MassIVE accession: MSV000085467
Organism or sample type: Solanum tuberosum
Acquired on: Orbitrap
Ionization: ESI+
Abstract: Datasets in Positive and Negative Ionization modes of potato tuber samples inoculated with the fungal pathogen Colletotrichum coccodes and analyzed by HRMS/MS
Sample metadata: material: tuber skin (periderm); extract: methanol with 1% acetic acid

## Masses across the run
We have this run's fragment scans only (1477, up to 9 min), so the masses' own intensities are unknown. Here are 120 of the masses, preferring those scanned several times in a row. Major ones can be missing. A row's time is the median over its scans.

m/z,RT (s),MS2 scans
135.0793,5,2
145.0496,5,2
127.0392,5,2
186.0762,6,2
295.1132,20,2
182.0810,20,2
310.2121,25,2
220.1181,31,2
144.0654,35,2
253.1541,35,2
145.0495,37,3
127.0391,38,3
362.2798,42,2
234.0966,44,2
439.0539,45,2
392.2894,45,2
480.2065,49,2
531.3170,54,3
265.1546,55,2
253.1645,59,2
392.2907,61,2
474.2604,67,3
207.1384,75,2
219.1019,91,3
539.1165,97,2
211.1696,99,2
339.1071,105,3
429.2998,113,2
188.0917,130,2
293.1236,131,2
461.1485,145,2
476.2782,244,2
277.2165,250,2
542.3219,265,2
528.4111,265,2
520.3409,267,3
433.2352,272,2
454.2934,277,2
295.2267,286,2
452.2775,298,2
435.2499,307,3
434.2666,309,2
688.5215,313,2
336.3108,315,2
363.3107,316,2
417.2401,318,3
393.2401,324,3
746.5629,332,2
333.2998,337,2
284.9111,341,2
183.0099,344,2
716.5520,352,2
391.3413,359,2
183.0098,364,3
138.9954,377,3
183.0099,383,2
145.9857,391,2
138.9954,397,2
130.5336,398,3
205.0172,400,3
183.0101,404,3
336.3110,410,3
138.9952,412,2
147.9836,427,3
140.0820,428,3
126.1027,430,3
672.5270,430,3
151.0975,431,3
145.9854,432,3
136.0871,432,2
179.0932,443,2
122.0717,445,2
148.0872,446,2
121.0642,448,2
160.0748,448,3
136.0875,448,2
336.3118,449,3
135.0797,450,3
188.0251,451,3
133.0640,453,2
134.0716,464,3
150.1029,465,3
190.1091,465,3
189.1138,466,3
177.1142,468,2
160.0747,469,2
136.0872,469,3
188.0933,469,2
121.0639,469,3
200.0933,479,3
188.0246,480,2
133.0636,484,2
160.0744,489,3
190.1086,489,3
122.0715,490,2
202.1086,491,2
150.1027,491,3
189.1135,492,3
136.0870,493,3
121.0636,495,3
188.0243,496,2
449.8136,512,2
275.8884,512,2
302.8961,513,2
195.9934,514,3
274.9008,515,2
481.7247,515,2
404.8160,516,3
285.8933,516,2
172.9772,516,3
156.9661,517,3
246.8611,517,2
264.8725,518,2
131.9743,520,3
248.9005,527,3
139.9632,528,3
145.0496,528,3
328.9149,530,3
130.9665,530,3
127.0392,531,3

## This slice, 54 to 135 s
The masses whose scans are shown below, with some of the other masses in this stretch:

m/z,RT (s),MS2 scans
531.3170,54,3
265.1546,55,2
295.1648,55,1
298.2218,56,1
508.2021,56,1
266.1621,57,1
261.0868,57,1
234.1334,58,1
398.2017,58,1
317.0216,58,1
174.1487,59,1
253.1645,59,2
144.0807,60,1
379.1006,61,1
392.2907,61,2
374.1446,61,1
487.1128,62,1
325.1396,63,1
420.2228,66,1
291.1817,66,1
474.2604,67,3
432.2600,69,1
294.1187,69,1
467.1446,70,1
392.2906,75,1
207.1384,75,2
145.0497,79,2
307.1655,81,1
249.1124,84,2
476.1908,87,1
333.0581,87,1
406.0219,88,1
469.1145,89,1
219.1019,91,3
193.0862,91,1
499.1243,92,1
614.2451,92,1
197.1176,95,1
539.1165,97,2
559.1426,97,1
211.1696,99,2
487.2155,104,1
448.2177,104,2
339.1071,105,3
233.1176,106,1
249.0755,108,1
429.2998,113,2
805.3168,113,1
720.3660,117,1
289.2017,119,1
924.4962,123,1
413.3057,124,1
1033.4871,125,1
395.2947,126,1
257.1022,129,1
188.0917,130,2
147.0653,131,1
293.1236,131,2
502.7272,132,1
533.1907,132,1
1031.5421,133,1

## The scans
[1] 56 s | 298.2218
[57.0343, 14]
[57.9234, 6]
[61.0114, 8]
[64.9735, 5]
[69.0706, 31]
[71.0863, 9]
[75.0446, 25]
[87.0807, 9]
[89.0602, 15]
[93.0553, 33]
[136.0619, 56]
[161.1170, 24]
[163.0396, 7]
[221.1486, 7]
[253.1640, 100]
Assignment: Best ion formula, uncertain: C13H32NO6+.
Assigned peaks:
- 57.0343 C3H5O+
- 69.0706 C5H9+
- 71.0863 C5H11+
- 75.0446 C3H7O2+
- 87.0807 C5H11O+
- 89.0602 C4H9O2+
- 93.0553 C3H9O3+
- 161.1170 C8H17O3+
- 253.1640 C11H25O6+ (C2H7N lost)

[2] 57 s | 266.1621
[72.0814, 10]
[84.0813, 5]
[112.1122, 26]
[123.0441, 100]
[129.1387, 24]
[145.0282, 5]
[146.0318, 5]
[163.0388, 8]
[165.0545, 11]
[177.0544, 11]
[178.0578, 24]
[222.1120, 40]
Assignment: Low-mass fragments fit 129.1387 C7H17N2+, 112.1122 C7H14N+, 72.0814 C4H10N+. Tentative formulas, best first: C12H20N5O2+, score 0.16.

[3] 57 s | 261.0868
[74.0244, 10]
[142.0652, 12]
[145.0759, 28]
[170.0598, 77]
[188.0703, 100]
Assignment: [M+H]+ of C13H12N2O4, probably O=C(O)C1Cc2c([nH]c3ccccc23)C(C(=O)O)N1.
Chance of each structure for C13H12N2O4 [M+H]+:
- O=C(O)C1Cc2c([nH]c3ccccc23)C(C(=O)O)N1, p=0.73
- other, p=0.27
Assigned peaks:
- 74.0244 C2H4NO2+
- 142.0652 C10H8N+
- 145.0759 C9H9N2+
- 170.0598 C11H8NO+ (C2H5NO3 lost)
- 188.0703 C11H10NO2+ (C2H3NO2 lost)

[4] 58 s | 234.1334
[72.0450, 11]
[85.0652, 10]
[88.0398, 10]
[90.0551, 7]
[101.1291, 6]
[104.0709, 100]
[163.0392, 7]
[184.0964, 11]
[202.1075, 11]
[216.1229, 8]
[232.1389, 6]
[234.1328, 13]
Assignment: Tentatively Methyl pantothenate, COC(=O)CCNC(=O)C(O)C(C)(C)CO (C10H19NO5, [M+H]+).
Chance of each structure for C10H19NO5 [M+H]+:
- Methyl pantothenate, COC(=O)CCNC(=O)C(O)C(C)(C)CO, p=0.61
- other, p=0.39
Assigned peaks:
- 72.0450 C3H6NO+
- 85.0652 C5H9O+
- 88.0398 C3H6NO2+
- 90.0551 C3H8NO2+
- 104.0709 C4H10NO2+
- 184.0964 C9H14NO3+
- 202.1075 C9H16NO4+ (CH4O lost)
- 216.1229 C10H18NO4+ (H2O lost)
- 234.1328 C10H20NO5+ (precursor)

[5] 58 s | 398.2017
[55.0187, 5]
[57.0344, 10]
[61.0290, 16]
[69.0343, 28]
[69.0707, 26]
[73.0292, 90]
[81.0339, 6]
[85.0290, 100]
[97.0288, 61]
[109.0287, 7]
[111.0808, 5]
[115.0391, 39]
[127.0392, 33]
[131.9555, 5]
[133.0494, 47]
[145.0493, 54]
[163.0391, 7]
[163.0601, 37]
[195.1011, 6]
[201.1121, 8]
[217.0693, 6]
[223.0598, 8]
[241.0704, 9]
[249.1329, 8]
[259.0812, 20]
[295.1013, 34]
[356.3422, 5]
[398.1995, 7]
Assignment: [M+NH4]+ of C16H28O10; a weak lead is C=C(C)CCOC1OC(COC2OCC(O)C(O)C2O)C(O)C(O)C1O or something close to it.
Assigned peaks:
- 55.0187 C3H3O+
- 57.0344 C3H5O+
- 61.0290 C2H5O2+
- 69.0343 C4H5O+
- 69.0707 C5H9+
- 73.0292 C3H5O2+
- 81.0339 C5H5O+
- 85.0290 C4H5O2+
- 97.0288 C5H5O2+
- 109.0287 C6H5O2+
- 111.0808 C7H11O+
- 115.0391 C5H7O3+
- 127.0392 C6H7O3+
- 133.0494 C5H9O4+
- 145.0493 C6H9O4+
- 163.0391 C9H7O3+
- 163.0601 C6H11O5+
- 195.1011 C11H15O3+
- 201.1121 C10H17O4+
- 249.1329 C11H21O6+
- 295.1013 C11H19O9+
- 398.1995 C16H32NO10+ (precursor)

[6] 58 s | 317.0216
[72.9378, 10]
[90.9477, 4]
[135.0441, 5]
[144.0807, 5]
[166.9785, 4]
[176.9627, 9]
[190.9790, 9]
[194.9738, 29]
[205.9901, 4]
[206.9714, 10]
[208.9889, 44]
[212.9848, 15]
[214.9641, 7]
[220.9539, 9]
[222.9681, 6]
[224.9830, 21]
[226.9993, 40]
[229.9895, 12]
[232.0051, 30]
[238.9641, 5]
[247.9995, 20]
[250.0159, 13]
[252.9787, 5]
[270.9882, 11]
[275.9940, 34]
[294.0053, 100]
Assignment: Probably not a sample metabolite as such: iron adduct ion, FeC13H13N2O4+.

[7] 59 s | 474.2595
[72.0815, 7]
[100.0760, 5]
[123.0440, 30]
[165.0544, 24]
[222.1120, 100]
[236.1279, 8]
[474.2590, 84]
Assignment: [M+H]+ of C25H35N3O6, probably Di-dihydrocaffeoyl spermidine, O=C(CCc1ccc(O)c(O)c1)NCCCCNCCCNC(=O)CCc1ccc(O)c(O)c1. Class: Phenols.
Chance of each structure for C25H35N3O6 [M+H]+:
- Di-dihydrocaffeoyl spermidine, O=C(CCc1ccc(O)c(O)c1)NCCCCNCCCNC(=O)CCc1ccc(O)c(O)c1, p=0.82
- NCCCCN(CCCNC(=O)CCc1ccc(O)c(O)c1)C(=O)CCc1ccc(O)c(O)c1, p=0.06
- NCCCNCCCCN(C(=O)CCc1ccc(O)c(O)c1)C(=O)CCc1ccc(O)c(O)c1, p=0.03
- NCCCN(CCCCNC(=O)CCc1ccc(O)c(O)c1)C(=O)CCc1ccc(O)c(O)c1, p=0.03
- other, p=0.06
Assigned peaks:
- 72.0815 C4H10N+
- 100.0760 C5H10NO+
- 123.0440 C7H7O2+
- 165.0544 C9H9O3+
- 222.1120 C12H16NO3+
- 236.1279 C13H18NO3+
- 474.2590 C25H36N3O6+ (precursor)

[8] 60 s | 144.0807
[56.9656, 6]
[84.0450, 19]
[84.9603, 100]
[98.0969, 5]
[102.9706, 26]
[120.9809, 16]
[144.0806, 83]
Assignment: Best ion formula, uncertain: C10H10N+. Some main peaks are unassigned, so the spectrum may be mixed.

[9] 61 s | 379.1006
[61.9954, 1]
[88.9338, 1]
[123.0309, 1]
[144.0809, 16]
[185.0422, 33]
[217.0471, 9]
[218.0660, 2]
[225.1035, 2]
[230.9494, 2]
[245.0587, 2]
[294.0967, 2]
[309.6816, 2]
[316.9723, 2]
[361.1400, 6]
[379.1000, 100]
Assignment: C16H20NaO9+; most likely C16H20O9 as [M+Na]+. No structure assigned.
Chance of each structure for C16H20O9 [M+Na]+:
- COc1cc(C=CC(=O)O)ccc1OC1OC(CO)C(O)C(O)C1O, p=0.07
- Feruloyl Hexoside, COc1cc(C=CC(=O)OC2OC(CO)C(O)C(O)C2O)ccc1O, p=0.05
- other, p=0.88
Assigned peaks:
- 185.0422 C6H10NaO5+
- 217.0471 C10H10NaO4+
- 379.1000 C16H20NaO9+ (precursor)

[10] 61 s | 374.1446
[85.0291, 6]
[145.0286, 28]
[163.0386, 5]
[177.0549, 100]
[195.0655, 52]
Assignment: Appears at about the same time as scan 9, and together they fit one molecule, C16H20O9, as [M+Na]+ there and [M+NH4]+ here. [M+NH4]+ of C16H20O9; a weak lead is COc1cc(C=CC(=O)O)ccc1OC1OC(CO)C(O)C(O)C1O or something close to it.
Assigned peaks:
- 85.0291 C4H5O2+
- 145.0286 C9H5O2+
- 163.0386 C9H7O3+
- 177.0549 C10H9O3+
- 195.0655 C10H11O4+

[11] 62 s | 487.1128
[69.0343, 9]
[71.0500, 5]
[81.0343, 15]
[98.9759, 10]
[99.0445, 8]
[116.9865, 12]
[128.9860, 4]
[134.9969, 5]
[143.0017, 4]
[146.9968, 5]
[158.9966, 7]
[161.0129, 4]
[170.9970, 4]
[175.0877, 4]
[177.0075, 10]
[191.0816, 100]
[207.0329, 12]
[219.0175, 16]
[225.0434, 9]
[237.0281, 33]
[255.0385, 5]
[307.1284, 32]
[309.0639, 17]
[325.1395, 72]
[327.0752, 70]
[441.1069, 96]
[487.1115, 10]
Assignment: Mass differences fit CH2O2 to 441.1069. Low-mass fragments fit 81.0343 C5H5O+, 71.0500 C4H7O+, 69.0343 C4H5O+. Tentative formulas, best first: C18H23N4O10S+, score 0.15.

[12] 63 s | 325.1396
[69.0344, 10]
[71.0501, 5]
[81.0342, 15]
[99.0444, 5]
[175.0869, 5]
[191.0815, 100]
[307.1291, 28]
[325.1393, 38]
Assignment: [M+H]+ of C15H20N2O6, probably Quinoxalinedione + 2Methyl +, Cc1cc2[nH]c(=O)c(=O)n(CC(O)C(O)C(O)CO)c2cc1C. Class: Diazanaphthalenes.
Chance of each structure for C15H20N2O6 [M+H]+:
- Quinoxalinedione + 2Methyl +, Cc1cc2[nH]c(=O)c(=O)n(CC(O)C(O)C(O)CO)c2cc1C, p=0.84
- other, p=0.16
Assigned peaks:
- 69.0344 C4H5O+
- 71.0501 C4H7O+
- 81.0342 C5H5O+
- 99.0444 C5H7O2+
- 175.0869 C10H11N2O+
- 191.0815 C10H11N2O2+
- 307.1291 C15H19N2O5+ (H2O lost)
- 325.1393 C15H21N2O6+ (precursor)

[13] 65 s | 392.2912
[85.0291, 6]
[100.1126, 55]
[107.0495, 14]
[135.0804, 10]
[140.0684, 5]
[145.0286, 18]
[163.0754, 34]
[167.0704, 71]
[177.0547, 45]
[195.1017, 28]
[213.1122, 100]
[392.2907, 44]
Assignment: C22H38N3O3+; most likely C22H37N3O3 as [M+H]+. No structure assigned.
Chance of each structure for C22H37N3O3 [M+H]+:
- COc1cc(C=CC(=O)N(CCCCN(C)C)CCCCN(C)C)ccc1O (in silico), p=0.19
- other, p=0.81
Assigned peaks:
- 85.0291 C4H5O2+
- 100.1126 C6H14N+
- 107.0495 C7H7O+
- 135.0804 C9H11O+
- 145.0286 C9H5O2+
- 163.0754 C10H11O2+
- 167.0704 C9H11O3+
- 177.0547 C10H9O3+
- 195.1017 C11H15O3+
- 213.1122 C9H15N3O3+•
- 392.2907 C22H38N3O3+ (precursor)

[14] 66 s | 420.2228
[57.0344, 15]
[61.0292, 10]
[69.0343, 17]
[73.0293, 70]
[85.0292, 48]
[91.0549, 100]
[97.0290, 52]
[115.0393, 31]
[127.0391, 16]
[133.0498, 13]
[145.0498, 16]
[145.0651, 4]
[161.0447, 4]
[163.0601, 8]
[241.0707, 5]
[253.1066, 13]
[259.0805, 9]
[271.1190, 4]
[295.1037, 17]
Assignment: C19H34NO9+; most likely C19H30O9 as [M+NH4]+. No structure assigned.
Assigned peaks:
- 57.0344 C3H5O+
- 61.0292 C2H5O2+
- 69.0343 C4H5O+
- 73.0293 C3H5O2+
- 85.0292 C4H5O2+
- 91.0549 C7H7+
- 97.0290 C5H5O2+
- 115.0393 C5H7O3+
- 127.0391 C6H7O3+
- 133.0498 C5H9O4+
- 145.0498 C6H9O4+
- 145.0651 C10H9O+
- 161.0447 C6H9O5+
- 163.0601 C6H11O5+
- 259.0805 C11H15O7+
- 271.1190 C13H19O6+
- 295.1037 C11H19O9+

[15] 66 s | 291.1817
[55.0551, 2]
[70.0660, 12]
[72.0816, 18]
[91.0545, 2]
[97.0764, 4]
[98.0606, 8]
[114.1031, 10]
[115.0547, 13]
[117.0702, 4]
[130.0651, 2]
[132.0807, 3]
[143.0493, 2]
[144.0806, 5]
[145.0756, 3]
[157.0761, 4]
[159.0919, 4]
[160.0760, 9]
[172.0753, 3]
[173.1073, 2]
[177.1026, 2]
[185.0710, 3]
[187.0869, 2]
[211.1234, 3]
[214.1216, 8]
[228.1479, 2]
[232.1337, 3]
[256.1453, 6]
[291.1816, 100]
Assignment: Best ion formula, uncertain: C15H23N4O2+.
Assigned peaks:
- 55.0551 C4H7+
- 70.0660 C4H8N+
- 72.0816 C4H10N+
- 91.0545 C7H7+
- 97.0764 C5H9N2+
- 98.0606 C5H8NO+
- 114.1031 C5H12N3+
- 115.0547 C9H7+
- 117.0702 C9H9+
- 130.0651 C9H8N+
- 132.0807 C9H10N+
- 143.0493 C10H7O+
- 144.0806 C10H10N+
- 145.0756 C9H9N2+
- 157.0761 C10H9N2+
- 159.0919 C10H11N2+
- 160.0760 C10H10NO+
- 172.0753 C11H10NO+
- 173.1073 C11H13N2+
- 177.1026 C10H13N2O+
- 187.0869 C11H11N2O+
- 211.1234 C14H15N2+
- 214.1216 C12H14N4+•
- 232.1337 C14H18NO2+ (CH5N3 lost)
- 256.1453 C15H18N3O+ (H2O + NH3 lost)
- 291.1816 C15H23N4O2+ (precursor)

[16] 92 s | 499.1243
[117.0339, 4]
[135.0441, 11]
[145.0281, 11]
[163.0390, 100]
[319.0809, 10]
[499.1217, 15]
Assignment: [M+H-H2O]+ of Isochlorogenic acid A (C25H24O12); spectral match. O=C(C=Cc1ccc(O)c(O)c1)OC1CC(O)(C(=O)O)CC(OC(=O)C=Cc2ccc(O)c(O)c2)C1O Alternative with the same formula: Cynarin (O=C(C=Cc1ccc(O)c(O)c1)OC1CC(OC(=O)C=Cc2ccc(O)c(O)c2)(C(=O)O)CC(O)C1O).
Assigned peaks:
- 117.0339 C8H5O+
- 135.0441 C8H7O2+
- 145.0281 C9H5O2+
- 163.0390 C9H7O3+
- 319.0809 C16H15O7+
- 499.1217 C25H23O11+ (precursor)

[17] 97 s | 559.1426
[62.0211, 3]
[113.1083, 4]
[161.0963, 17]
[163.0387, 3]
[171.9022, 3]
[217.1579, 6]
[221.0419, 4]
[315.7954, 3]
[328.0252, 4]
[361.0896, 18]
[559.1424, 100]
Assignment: C25H28NaO13+; most likely C25H28O13 as [M+Na]+. No structure assigned.
Chance of each structure for C25H28O13 [M+Na]+:
- COc1cc(C=CC(=O)OCC2OC(Oc3c(OC)cc(C(=O)O)cc3OC)C(O)C(O)C2O)ccc1O (in silico), p=0.08
- COc1cc(C(=O)OCC2OC3c4c(cc(OC)c(OC)c4OC)C(=O)OC3C(O)C2O)cc(OC)c1O, p=0.07
- COc1cc(C(=O)OCC2OC(Oc3ccc(O)c4c3C(O)CCC4=O)C(O)C(O)C2O)cc(OC)c1O, p=0.07
- other, p=0.78
Assigned peaks:
- 161.0963 C11H13O+
- 163.0387 C9H7O3+
- 221.0419 C9H10NaO5+
- 361.0896 C16H18NaO8+
- 559.1424 C25H28NaO13+ (precursor)

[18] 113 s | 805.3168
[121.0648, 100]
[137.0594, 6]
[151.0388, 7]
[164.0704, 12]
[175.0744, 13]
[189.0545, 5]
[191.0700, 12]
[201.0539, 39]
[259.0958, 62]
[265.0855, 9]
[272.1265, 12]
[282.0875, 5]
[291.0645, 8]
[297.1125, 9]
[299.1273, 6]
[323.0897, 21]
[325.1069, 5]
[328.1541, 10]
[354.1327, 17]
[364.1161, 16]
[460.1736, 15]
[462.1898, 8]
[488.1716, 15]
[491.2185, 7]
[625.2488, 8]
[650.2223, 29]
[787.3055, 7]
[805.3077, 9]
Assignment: C42H49N2O14+; most likely C42H48N2O14 as [M+H]+. No structure assigned. Class: Lignan glycosides.
Assigned peaks:
- 121.0648 C8H9O+
- 137.0594 C8H9O2+
- 151.0388 C8H7O3+
- 164.0704 C9H10NO2+
- 189.0545 C11H9O3+
- 191.0700 C11H11O3+
- 201.0539 C12H9O3+
- 259.0958 C15H15O4+
- 265.0855 C17H13O3+
- 272.1265 C13H20O6+•
- 291.0645 C18H11O4+
- 297.1125 C18H17O4+
- 299.1273 C18H19O4+
- 323.0897 C14H15N2O7+
- 325.1069 C19H17O5+
- 328.1541 C19H22NO4+
- 354.1327 C20H20NO5+
- 364.1161 C18H20O8+•
- 488.1716 C28H26NO7+
- 491.2185 C28H31N2O6+
- 650.2223 C34H36NO12+
- 787.3055 C42H47N2O13+ (H2O lost)

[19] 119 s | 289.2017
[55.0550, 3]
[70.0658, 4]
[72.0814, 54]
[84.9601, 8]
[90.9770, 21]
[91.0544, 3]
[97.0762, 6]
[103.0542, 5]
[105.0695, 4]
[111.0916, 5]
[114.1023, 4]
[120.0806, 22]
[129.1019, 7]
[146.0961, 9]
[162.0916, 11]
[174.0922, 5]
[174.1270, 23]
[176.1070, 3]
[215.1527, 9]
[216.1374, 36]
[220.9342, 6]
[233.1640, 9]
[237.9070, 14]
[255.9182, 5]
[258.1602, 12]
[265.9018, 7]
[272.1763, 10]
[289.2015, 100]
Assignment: Formula only (level 4): C16H24N4O, [M+H]+.
Assigned peaks:
- 55.0550 C4H7+
- 70.0658 C4H8N+
- 72.0814 C4H10N+
- 91.0544 C7H7+
- 97.0762 C5H9N2+
- 103.0542 C8H7+
- 105.0695 C8H9+
- 111.0916 C6H11N2+
- 114.1023 C5H12N3+
- 120.0806 C8H10N+
- 129.1019 C6H13N2O+
- 146.0961 C10H12N+
- 162.0916 C10H12NO+
- 174.0922 C11H12NO+
- 174.1270 C12H16N+
- 176.1070 C11H14NO+
- 233.1640 C14H21N2O+ (C2H4N2 lost)
- 258.1602 C15H20N3O+ (CH5N lost)
- 272.1763 C16H22N3O+ (NH3 lost)
- 289.2015 C16H25N4O+ (precursor)

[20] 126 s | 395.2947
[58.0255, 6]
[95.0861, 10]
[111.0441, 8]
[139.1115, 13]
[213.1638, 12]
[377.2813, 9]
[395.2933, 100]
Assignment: Best ion formula, uncertain: C27H39O2+.
Assigned peaks:
- 95.0861 C7H11+
- 111.0441 C6H7O2+
- 139.1115 C9H15O+
- 213.1638 C16H21+
- 395.2933 C27H39O2+ (precursor)

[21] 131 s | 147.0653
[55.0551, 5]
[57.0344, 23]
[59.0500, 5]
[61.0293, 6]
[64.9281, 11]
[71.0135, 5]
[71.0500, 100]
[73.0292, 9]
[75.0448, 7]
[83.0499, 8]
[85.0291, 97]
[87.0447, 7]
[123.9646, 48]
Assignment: The ion is C6H11O4+.
Assigned peaks:
- 55.0551 C4H7+ (C2H4O4 lost)
- 57.0344 C3H5O+ (C3H6O3 lost)
- 59.0500 C3H7O+ (C3H4O3 lost)
- 61.0293 C2H5O2+ (C4H6O2 lost)
- 71.0135 C3H3O2+ (C3H8O2 lost)
- 71.0500 C4H7O+ (C2H4O3 lost)
- 73.0292 C3H5O2+ (C3H6O2 lost)
- 75.0448 C3H7O2+ (C3H4O2 lost)
- 83.0499 C5H7O+ (CH2O2 + H2O lost)
- 85.0291 C4H5O2+ (C2H6O2 lost)
- 87.0447 C4H7O2+ (C2H4O2 lost)

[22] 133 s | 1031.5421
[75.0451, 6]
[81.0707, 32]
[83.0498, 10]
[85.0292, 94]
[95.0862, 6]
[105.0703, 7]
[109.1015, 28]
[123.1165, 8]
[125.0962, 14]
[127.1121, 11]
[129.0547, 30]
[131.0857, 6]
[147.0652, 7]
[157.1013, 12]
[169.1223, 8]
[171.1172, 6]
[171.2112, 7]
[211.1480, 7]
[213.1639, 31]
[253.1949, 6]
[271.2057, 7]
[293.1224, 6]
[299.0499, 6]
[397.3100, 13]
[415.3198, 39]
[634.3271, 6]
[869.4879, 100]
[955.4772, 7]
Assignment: Protodioscin, CC(CCC1(O)OC2CC3C4CC=C5CC(OC6OC(CO)C(OC7OC(C)C(O)C(O)C7O)C(O)C6OC6OC(C)C(O)C(O)C6O)CCC5(C)C4CCC3(C)C2C1C)COC1OC(CO)C(O)C(O)C1O or a close isomer (C51H84O22, [M+H-H2O]+). Class: Steroids and steroid derivatives.
Assigned peaks:
- 75.0451 C3H7O2+
- 81.0707 C6H9+
- 83.0498 C5H7O+
- 85.0292 C4H5O2+
- 95.0862 C7H11+
- 105.0703 C8H9+
- 109.1015 C8H13+
- 123.1165 C9H15+
- 125.0962 C8H13O+
- 127.1121 C8H15O+
- 129.0547 C6H9O3+
- 131.0857 C10H11+
- 147.0652 C6H11O4+
- 157.1013 C12H13+
- 169.1223 C10H17O2+
- 171.1172 C13H15+
- 171.2112 C12H27+
- 211.1480 C16H19+
- 213.1639 C16H21+
- 253.1949 C19H25+
- 271.2057 C19H27O+
- 293.1224 C12H21O8+
- 397.3100 C27H41O2+
- 415.3198 C27H43O3+
- 869.4879 C45H73O16+

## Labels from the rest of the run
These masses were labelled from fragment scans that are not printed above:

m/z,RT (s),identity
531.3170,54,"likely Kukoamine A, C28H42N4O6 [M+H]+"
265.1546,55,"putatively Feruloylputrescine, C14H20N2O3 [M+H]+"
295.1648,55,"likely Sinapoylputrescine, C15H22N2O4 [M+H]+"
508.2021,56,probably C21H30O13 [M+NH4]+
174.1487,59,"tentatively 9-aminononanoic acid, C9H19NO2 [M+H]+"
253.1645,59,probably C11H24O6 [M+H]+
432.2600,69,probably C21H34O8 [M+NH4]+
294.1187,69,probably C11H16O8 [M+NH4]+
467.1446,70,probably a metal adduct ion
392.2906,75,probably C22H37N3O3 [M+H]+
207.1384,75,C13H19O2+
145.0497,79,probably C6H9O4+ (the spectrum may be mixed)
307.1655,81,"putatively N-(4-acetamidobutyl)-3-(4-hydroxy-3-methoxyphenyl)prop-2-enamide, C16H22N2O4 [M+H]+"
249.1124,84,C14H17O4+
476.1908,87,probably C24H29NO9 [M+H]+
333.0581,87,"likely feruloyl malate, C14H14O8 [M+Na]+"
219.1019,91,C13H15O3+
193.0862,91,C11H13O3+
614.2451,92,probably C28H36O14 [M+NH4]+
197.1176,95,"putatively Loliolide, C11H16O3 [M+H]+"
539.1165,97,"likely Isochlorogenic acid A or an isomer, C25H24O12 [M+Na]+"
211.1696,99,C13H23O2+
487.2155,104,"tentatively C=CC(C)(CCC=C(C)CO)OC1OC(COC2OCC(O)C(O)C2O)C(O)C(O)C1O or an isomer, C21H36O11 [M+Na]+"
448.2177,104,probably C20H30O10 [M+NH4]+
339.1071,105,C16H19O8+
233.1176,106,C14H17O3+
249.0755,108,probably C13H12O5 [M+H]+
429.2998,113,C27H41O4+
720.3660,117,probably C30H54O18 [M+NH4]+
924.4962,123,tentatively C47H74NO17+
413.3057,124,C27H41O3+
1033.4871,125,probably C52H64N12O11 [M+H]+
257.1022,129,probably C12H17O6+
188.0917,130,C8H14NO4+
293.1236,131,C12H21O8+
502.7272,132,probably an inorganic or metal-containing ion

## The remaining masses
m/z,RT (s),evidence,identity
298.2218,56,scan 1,tentatively C13H32NO6+
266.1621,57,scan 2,unlabelled
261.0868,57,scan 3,"likely O=C(O)C1Cc2c([nH]c3ccccc23)C(C(=O)O)N1, C13H12N2O4 [M+H]+"
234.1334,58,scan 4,"tentatively Methyl pantothenate, C10H19NO5 [M+H]+"
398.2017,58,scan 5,"tentatively C=C(C)CCOC1OC(COC2OCC(O)C(O)C2O)C(O)C(O)C1O or an isomer, C16H28O10 [M+NH4]+"
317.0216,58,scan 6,probably an iron adduct ion
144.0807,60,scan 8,tentatively C10H10N+ (the spectrum may be mixed)
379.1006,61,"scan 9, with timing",probably [M+Na]+ of the molecule that gives 374.1446 (tentatively COc1cc(C=CC(=O)O)ccc1OC1OC(CO)C(O)C(O)C1O or an isomer)
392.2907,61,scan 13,probably C22H37N3O3 [M+H]+
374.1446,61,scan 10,"tentatively COc1cc(C=CC(=O)O)ccc1OC1OC(CO)C(O)C(O)C1O or an isomer, C16H20O9 [M+NH4]+"
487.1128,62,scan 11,unlabelled
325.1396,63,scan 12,"likely Quinoxalinedione + 2Methyl +, C15H20N2O6 [M+H]+"
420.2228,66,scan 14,probably C19H30O9 [M+NH4]+
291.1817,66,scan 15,tentatively C15H23N4O2+
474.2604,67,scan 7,"likely Di-dihydrocaffeoyl spermidine, C25H35N3O6 [M+H]+"
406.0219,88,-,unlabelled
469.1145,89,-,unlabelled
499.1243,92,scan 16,"putatively Isochlorogenic acid A or an isomer, C25H24O12 [M+H-H2O]+"
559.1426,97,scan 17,probably C25H28O13 [M+Na]+
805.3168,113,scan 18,probably C42H48N2O14 [M+H]+
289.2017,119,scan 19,probably C16H24N4O [M+H]+
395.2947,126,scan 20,tentatively C27H39O2+
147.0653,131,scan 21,C6H11O4+
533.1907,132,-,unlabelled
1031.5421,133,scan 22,"Protodioscin or an isomer, C51H84O22 [M+H-H2O]+"

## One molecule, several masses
- At 61 s, 2 masses probably come from one molecule, tentatively COc1cc(C=CC(=O)O)ccc1OC1OC(CO)C(O)C(O)C1O or an isomer (C16H20O9): 374.1446 [M+NH4]+ and 379.1006 [M+Na]+.